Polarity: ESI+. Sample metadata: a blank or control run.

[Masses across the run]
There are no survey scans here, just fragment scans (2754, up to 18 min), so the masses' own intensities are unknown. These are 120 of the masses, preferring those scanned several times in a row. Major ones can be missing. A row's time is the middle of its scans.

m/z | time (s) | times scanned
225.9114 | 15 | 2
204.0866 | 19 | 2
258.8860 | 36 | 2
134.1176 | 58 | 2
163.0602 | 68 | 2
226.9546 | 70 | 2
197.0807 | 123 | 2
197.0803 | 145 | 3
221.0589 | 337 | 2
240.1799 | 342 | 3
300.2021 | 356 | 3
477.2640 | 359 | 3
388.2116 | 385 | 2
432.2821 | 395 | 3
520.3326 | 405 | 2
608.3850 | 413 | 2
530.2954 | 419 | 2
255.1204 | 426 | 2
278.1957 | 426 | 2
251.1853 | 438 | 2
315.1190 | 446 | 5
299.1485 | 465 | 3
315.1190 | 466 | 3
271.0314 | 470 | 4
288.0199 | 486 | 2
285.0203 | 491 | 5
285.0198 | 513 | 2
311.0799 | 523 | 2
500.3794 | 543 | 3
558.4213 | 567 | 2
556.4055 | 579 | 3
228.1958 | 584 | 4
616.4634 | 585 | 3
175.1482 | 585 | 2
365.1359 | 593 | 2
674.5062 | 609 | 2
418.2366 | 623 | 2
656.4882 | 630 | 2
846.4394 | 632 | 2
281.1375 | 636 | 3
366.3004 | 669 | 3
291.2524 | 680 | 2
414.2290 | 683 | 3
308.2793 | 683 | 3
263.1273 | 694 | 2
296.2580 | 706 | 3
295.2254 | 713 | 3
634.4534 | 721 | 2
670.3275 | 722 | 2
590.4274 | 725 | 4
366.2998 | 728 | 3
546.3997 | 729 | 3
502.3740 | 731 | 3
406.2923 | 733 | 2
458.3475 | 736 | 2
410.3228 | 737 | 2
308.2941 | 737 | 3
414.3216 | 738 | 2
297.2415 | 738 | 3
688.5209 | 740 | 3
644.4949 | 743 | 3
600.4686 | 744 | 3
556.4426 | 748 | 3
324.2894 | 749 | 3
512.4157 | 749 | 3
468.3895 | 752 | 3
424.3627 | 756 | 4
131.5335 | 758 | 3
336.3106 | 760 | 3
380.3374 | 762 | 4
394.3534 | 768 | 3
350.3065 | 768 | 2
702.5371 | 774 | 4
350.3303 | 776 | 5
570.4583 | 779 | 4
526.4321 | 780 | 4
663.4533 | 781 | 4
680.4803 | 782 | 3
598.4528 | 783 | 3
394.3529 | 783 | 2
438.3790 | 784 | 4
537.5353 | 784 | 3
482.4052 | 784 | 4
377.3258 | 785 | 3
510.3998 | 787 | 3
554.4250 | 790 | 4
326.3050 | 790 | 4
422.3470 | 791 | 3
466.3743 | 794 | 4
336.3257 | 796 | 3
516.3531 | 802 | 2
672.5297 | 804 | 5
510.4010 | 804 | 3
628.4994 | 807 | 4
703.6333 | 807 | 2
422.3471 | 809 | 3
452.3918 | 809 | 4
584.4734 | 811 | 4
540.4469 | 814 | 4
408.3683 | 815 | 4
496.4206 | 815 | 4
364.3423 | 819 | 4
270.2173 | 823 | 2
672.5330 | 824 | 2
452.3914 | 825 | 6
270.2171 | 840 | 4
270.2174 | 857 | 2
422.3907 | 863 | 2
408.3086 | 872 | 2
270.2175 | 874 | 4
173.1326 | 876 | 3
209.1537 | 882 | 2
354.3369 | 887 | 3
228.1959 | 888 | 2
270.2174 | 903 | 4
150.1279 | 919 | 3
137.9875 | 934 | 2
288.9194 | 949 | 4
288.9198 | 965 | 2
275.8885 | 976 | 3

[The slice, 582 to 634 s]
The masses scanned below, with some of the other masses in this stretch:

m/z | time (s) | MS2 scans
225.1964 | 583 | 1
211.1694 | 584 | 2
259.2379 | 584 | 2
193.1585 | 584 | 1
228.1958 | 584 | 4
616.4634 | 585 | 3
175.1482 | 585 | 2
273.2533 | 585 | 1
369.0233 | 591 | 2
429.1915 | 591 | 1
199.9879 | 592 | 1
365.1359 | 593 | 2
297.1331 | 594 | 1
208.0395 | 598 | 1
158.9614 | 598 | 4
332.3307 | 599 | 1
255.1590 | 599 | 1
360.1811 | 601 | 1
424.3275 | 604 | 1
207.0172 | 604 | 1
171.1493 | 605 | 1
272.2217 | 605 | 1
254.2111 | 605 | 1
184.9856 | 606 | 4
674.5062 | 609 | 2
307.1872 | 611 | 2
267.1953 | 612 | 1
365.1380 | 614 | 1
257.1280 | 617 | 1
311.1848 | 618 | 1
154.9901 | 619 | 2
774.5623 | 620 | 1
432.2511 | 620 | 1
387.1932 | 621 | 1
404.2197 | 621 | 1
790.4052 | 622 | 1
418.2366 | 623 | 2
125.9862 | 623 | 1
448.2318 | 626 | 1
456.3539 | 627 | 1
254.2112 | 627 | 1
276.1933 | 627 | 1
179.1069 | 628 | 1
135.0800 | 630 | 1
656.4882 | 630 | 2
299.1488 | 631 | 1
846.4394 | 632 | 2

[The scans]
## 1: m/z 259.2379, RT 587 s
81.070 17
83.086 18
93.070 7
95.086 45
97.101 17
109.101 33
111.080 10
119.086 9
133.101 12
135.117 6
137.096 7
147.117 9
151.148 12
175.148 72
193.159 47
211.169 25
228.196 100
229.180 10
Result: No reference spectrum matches. Formula candidates: C14H31N2O2+, score 0.08. Neutral losses: CH5N to 228.196.

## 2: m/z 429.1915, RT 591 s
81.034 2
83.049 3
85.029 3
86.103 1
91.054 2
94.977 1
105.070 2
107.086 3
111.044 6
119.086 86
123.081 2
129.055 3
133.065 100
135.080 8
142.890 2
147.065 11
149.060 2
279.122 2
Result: Tentative composition C24H29O7+.
Peaks: 111.044 C6H7O2+; 119.086 C9H11+; 133.065 C9H9O+; 135.080 C9H11O+; 147.065 C6H11O4+

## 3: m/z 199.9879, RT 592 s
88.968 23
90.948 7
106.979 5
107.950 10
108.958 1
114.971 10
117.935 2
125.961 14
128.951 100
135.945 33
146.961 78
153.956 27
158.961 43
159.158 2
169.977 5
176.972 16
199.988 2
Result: Likely inorganic or metal-containing ion.

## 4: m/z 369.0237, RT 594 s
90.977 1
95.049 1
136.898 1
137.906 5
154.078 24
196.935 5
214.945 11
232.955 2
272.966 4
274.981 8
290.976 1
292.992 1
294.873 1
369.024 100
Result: Likely inorganic or metal-containing ion.

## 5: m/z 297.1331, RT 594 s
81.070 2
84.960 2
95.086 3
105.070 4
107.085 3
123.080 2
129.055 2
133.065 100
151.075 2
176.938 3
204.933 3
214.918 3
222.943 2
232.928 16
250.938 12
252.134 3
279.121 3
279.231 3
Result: Likely formula C15H20O6 ([M+H]+, ion C15H21O6+).
Peaks: 133.065 C9H9O+

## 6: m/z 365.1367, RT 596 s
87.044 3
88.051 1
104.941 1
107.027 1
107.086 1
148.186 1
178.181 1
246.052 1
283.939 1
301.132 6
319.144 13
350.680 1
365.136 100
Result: Tentative composition C20H22NaO5+. This ion alone may not settle the call.

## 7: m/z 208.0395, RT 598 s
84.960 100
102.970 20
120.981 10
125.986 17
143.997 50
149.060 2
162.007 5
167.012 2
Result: Probably not a sample metabolite as such: calcium adduct ion, CaC7H10N3O2+.

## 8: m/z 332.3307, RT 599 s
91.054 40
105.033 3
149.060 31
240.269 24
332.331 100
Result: The ion is C23H42N+.
Peaks: 91.054 C7H7+; 240.269 C16H34N+; 332.331 precursor

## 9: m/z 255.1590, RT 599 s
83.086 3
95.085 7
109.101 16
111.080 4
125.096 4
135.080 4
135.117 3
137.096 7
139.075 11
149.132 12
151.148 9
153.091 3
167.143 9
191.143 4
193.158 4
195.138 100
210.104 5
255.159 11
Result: Likely formula C14H22O4 ([M+H]+, ion C14H23O4+).
Peaks: 95.085 C7H11+; 109.101 C8H13+; 111.080 C7H11O+; 135.080 C9H11O+; 137.096 C9H13O+; 139.075 C8H11O2+; 149.132 C11H17+; 151.148 C11H19+; 167.143 C11H19O+; 191.143 C13H19O+; 193.158 C13H21O+; 195.138 C12H19O2+; 255.159 precursor

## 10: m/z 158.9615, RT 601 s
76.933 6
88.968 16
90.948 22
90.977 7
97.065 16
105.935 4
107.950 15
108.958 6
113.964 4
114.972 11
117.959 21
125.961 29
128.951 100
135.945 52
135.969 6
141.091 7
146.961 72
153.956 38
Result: Likely salt cluster ion.

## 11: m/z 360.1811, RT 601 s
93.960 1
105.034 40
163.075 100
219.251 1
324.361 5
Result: Tentative composition C20H26NO5+.
Peaks: 105.034 C7H5O+; 163.075 C10H11O2+

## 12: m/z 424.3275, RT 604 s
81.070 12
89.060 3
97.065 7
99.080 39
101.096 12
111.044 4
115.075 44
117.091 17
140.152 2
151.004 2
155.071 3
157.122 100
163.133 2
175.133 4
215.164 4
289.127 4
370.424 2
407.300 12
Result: Tentatively C=CCOCC(C)OCC(C)OCC(C)OCC(C)OCC(C)OCC(C)O (C21H42O7, [M+NH4]+). Likely class: Organooxygen compounds.
Ranked candidates for C21H42O7 [M+NH4]+: 0.63 C=CCOCC(C)OCC(C)OCC(C)OCC(C)OCC(C)OCC(C)O; 0.37 other
Peaks: 81.070 C6H9+; 97.065 C6H9O+; 99.080 C6H11O+; 101.096 C6H13O+; 111.044 C6H7O2+; 115.075 C6H11O2+; 117.091 C6H13O2+; 157.122 C9H17O2+; 175.133 C9H19O3+; 407.300 C21H43O7+

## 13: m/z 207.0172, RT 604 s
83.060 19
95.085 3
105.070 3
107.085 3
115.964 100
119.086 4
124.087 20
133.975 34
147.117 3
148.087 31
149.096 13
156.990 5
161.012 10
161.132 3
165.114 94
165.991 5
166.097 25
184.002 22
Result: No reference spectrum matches. No confident formula. Neutral losses: CH2O2 to 161.012.

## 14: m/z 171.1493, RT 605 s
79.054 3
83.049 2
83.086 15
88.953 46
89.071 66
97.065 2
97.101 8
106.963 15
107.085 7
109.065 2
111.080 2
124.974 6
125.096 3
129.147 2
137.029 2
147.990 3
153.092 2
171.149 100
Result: Likely formula C9H18N2O ([M+H]+, ion C9H19N2O+).
Peaks: 79.054 C6H7+; 83.086 C6H11+; 89.071 C3H9N2O+; 97.101 C7H13+; 107.085 C8H11+; 125.096 C8H13O+; 171.149 precursor

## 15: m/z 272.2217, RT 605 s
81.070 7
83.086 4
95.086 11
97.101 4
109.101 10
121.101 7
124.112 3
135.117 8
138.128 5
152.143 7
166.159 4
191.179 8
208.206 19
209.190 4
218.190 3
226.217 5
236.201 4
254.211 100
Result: Likely formula C15H29NO3 ([M+H]+, ion C15H30NO3+).
Ranked candidates for C15H29NO3 [M+H]+: 0.16 15-amino-15-oxopentadecanoic acid, NC(=O)CCCCCCCCCCCCCC(=O)O (in silico); 0.84 other
Peaks: 81.070 C6H9+; 83.086 C6H11+; 95.086 C7H11+; 109.101 C8H13+; 121.101 C9H13+; 135.117 C10H15+; 138.128 C9H16N+; 152.143 C10H18N+; 191.179 C14H23+; 208.206 C14H26N+; 209.190 C14H25O+; 226.217 C14H28NO+; 236.201 C15H26NO+; 254.211 C15H28NO2+

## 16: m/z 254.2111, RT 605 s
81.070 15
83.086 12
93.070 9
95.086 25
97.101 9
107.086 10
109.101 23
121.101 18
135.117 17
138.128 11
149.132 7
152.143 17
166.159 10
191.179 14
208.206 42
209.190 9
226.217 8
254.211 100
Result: Elutes with scan 15, and the two masses fit one molecule, C15H29NO3, as [M+H]+ there and [M+H-H2O]+ here. The ion is then C15H28NO2+.
Peaks: 81.070 C6H9+; 83.086 C6H11+; 93.070 C7H9+; 95.086 C7H11+; 97.101 C7H13+; 107.086 C8H11+; 109.101 C8H13+; 121.101 C9H13+; 135.117 C10H15+; 138.128 C9H16N+; 149.132 C11H17+; 152.143 C10H18N+; 166.159 C11H20N+; 191.179 C14H23+; 208.206 C14H26N+; 209.190 C14H25O+; 226.217 C14H28NO+; 254.211 precursor

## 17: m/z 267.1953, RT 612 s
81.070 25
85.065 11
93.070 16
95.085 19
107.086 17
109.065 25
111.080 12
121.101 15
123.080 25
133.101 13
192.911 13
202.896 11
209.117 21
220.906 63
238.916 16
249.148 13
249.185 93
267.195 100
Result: Likely formula C16H26O3 ([M+H]+, ion C16H27O3+).
Peaks: 81.070 C6H9+; 85.065 C5H9O+; 93.070 C7H9+; 95.085 C7H11+; 107.086 C8H11+; 109.065 C7H9O+; 111.080 C7H11O+; 121.101 C9H13+; 123.080 C8H11O+; 133.101 C10H13+; 209.117 C12H17O3+; 249.185 C16H25O2+; 267.195 precursor

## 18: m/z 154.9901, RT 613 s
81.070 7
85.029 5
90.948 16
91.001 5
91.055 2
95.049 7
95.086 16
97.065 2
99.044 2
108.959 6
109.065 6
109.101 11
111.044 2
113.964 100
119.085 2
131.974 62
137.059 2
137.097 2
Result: Probably not a sample metabolite as such: iron adduct ion, FeC4H7N2O+.

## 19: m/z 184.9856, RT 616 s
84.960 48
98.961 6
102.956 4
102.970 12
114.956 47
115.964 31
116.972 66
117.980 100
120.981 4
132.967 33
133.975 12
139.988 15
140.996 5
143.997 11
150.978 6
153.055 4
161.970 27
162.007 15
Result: Likely inorganic or metal-containing ion.

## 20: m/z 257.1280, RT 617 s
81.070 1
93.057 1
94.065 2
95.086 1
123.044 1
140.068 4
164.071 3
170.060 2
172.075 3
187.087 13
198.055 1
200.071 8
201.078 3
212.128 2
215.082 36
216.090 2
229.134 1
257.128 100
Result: Putatively IPPD-Q (C15H16N2O2, [M+H]+): CC(C)NC1=CC(=O)C(Nc2ccccc2)=CC1=O Isomers are not excluded.
Peaks: 94.065 C6H8N+ (piece *Nc1ccccc1); 123.044 C7H7O2+; 164.071 C9H10NO2+ (piece *C1=CC(=O)C(NC(C)C)=CC1=O); 170.060 C11H8NO+; 172.075 C11H10NO+; 187.087 C11H11N2O+; 198.055 C12H8NO2+ (piece *C1=CC(=O)C(Nc2ccccc2)=CC1=O); 200.071 C12H10NO2+ (piece *C1=CC(=O)C(Nc2ccccc2)=CC1=O); 215.082 C12H11N2O2+; 229.134 C14H17N2O+; 257.128 precursor

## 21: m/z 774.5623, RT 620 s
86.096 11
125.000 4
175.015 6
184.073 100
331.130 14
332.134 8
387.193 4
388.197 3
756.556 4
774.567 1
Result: Probably PC 34:2;O, C42H80NO9P, as [M+H]+.
Peaks: 86.096 C5H12N+; 175.015 C6H8O4P+; 184.073 C5H15NO4P+; 331.130 C15H24O6P+; 756.556 C42H79NO8P+; 774.567 precursor

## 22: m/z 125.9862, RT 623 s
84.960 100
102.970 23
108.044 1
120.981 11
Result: Probably not a sample metabolite as such: calcium adduct ion, CaC3H4NO2+.

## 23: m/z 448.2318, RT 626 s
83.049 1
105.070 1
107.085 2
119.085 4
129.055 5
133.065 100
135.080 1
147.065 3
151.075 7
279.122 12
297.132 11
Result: Likely formula C24H30O7 ([M+NH4]+, ion C24H34NO7+). Likely class: Benzene and substituted derivatives.
Peaks: 119.085 C9H11+; 129.055 C6H9O3+; 133.065 C9H9O+; 151.075 C9H11O2+; 279.122 C15H19O5+; 297.132 C15H21O6+

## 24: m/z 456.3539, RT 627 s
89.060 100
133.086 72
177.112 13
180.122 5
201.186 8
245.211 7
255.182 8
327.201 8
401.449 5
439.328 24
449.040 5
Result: Likely formula C22H46O8 ([M+NH4]+, ion C22H50NO8+).
Ranked candidates for C22H46O8 [M+NH4]+: 0.36 CCCCCCCCOCCOCCOCCOCCOCCOCCOCCO; 0.64 other
Peaks: 89.060 C4H9O2+; 133.086 C6H13O3+; 177.112 C8H17O4+; 180.122 C7H18NO4+; 201.186 C12H25O2+; 245.211 C14H29O3+; 327.201 C14H31O8+; 439.328 C22H47O8+

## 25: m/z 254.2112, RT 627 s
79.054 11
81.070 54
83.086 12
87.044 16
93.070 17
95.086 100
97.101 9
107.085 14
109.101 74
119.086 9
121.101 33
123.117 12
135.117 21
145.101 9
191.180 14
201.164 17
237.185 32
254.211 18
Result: The ion is C15H28NO2+.
Peaks: 79.054 C6H7+; 81.070 C6H9+; 83.086 C6H11+; 87.044 C4H7O2+; 93.070 C7H9+; 95.086 C7H11+; 97.101 C7H13+; 107.085 C8H11+; 109.101 C8H13+; 119.086 C9H11+; 121.101 C9H13+; 123.117 C9H15+; 135.117 C10H15+; 191.180 C14H23+; 201.164 C15H21+; 237.185 C15H25O2+; 254.211 precursor

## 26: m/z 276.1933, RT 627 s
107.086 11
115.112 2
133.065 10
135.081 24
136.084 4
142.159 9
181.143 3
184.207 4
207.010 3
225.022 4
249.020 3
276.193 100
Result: The ion is C15H27NNaO2+. This ion alone may not settle the call.
Peaks: 107.086 C8H11+; 115.112 C7H15O+; 133.065 C9H9O+; 135.081 C9H11O+; 142.159 C9H20N+; 184.207 C12H26N+; 276.193 precursor

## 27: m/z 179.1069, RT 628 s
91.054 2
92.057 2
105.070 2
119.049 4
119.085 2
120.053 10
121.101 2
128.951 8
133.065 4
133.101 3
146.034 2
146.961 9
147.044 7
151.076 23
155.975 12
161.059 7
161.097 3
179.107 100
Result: Tentative composition C11H15O2+. This scan alone may not settle the call.

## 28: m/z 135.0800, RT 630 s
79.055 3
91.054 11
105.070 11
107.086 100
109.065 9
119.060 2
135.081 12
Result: Likely formula C9H10O ([M+H]+, ion C9H11O+).
Ranked candidates for C9H10O [M+H]+: 0.15 3,4-Dimethylbenzaldehyde, Cc1ccc(C=O)cc1C; 0.07 2,4-Dimethylbenzaldehyde, Cc1ccc(C=O)c(C)c1; 0.04 3,5-Dimethylbenzaldehyde, Cc1cc(C)cc(C=O)c1; 0.74 other
Peaks: 91.054 C7H7+; 105.070 C8H9+; 107.086 C8H11+; 109.065 C7H9O+; 135.081 precursor

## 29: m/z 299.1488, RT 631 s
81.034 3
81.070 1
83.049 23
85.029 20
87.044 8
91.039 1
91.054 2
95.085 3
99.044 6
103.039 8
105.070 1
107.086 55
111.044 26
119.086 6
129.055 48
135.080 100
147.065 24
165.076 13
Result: Likely formula C15H22O6 ([M+H]+, ion C15H23O6+).
Ranked candidates for C15H22O6 [M+H]+: 0.09 Cc1ccc(C2OCC(O)C(C(O)C(O)CO)O2)cc1C; 0.08 Cc1ccc(C2OC(CO)C(O)C(C(O)CO)O2)cc1C; 0.06 Cc1ccc(C2OCC(O)C(C(O)C(O)CO)O2)c(C)c1; 0.77 other
Peaks: 83.049 C5H7O+; 85.029 C4H5O2+; 87.044 C4H7O2+; 99.044 C5H7O2+; 103.039 C4H7O3+; 107.086 C8H11+; 111.044 C6H7O2+; 119.086 C9H11+; 129.055 C6H9O3+; 135.080 C9H11O+; 147.065 C6H11O4+; 165.076 C6H13O5+

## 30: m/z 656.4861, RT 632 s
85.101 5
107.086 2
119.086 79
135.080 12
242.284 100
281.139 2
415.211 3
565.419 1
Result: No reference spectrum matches. Formula candidates: C40H66NO6+, score 0.27; C33H71NO9P+, score 0.26.

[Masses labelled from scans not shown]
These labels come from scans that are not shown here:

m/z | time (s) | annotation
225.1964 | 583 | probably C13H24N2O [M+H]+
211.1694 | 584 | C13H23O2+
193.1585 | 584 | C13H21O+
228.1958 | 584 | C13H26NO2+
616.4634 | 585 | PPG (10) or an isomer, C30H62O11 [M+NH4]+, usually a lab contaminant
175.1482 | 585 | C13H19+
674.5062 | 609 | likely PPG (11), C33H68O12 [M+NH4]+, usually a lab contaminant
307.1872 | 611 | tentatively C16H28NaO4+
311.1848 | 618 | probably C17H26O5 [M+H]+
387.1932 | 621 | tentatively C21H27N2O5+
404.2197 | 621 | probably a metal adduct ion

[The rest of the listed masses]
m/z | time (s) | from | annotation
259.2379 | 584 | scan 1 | unlabelled
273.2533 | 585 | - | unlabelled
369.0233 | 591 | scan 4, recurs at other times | probably an inorganic or metal-containing ion (perhaps background, or a peak's tail)
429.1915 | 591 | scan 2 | tentatively C24H29O7+
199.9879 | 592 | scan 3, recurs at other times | probably an inorganic or metal-containing ion (perhaps background, or a peak's tail)
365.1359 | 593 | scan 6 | tentatively C20H22NaO5+
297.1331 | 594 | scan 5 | probably C15H20O6 [M+H]+
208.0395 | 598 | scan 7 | probably a calcium adduct ion
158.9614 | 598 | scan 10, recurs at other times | probably a salt cluster ion (perhaps background, or a peak's tail)
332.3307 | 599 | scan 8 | C23H42N+
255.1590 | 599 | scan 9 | probably C14H22O4 [M+H]+
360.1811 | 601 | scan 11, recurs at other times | tentatively C20H26NO5+ (perhaps background, or a peak's tail)
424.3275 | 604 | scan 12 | tentatively C=CCOCC(C)OCC(C)OCC(C)OCC(C)OCC(C)OCC(C)O, C21H42O7 [M+NH4]+, usually a lab contaminant
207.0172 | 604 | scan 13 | unlabelled
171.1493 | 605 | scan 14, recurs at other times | probably C9H18N2O [M+H]+ (perhaps background, or a peak's tail)
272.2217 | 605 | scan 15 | probably C15H29NO3 [M+H]+
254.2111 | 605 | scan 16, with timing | probably [M+H-H2O]+ of the molecule that gives 272.2217 (C15H29NO3)
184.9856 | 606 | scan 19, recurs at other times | probably an inorganic or metal-containing ion (perhaps background, or a peak's tail)
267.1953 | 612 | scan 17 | probably C16H26O3 [M+H]+
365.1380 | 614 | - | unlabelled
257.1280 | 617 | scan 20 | putatively IPPD-Q, C15H16N2O2 [M+H]+, usually a lab contaminant
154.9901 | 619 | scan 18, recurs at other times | probably an iron adduct ion (perhaps background, or a peak's tail)
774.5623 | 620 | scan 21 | likely PC 34:2;O, C42H80NO9P [M+H]+
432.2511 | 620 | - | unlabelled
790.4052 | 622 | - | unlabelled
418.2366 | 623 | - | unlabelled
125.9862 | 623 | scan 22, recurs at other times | probably a calcium adduct ion (perhaps background, or a peak's tail)
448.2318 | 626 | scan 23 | probably C24H30O7 [M+NH4]+
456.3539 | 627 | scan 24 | probably C22H46O8 [M+NH4]+
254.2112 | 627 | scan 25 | C15H28NO2+
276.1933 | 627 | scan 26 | probably C15H27NNaO2+
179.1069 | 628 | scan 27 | tentatively C11H15O2+
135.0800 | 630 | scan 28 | probably C9H10O [M+H]+
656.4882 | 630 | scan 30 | unlabelled
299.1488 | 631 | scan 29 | probably C15H22O6 [M+H]+
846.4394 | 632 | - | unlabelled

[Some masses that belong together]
- At 605 s, 2 masses probably come from one molecule, C15H29NO3: 272.2217 [M+H]+ and 254.2111 [M+H-H2O]+.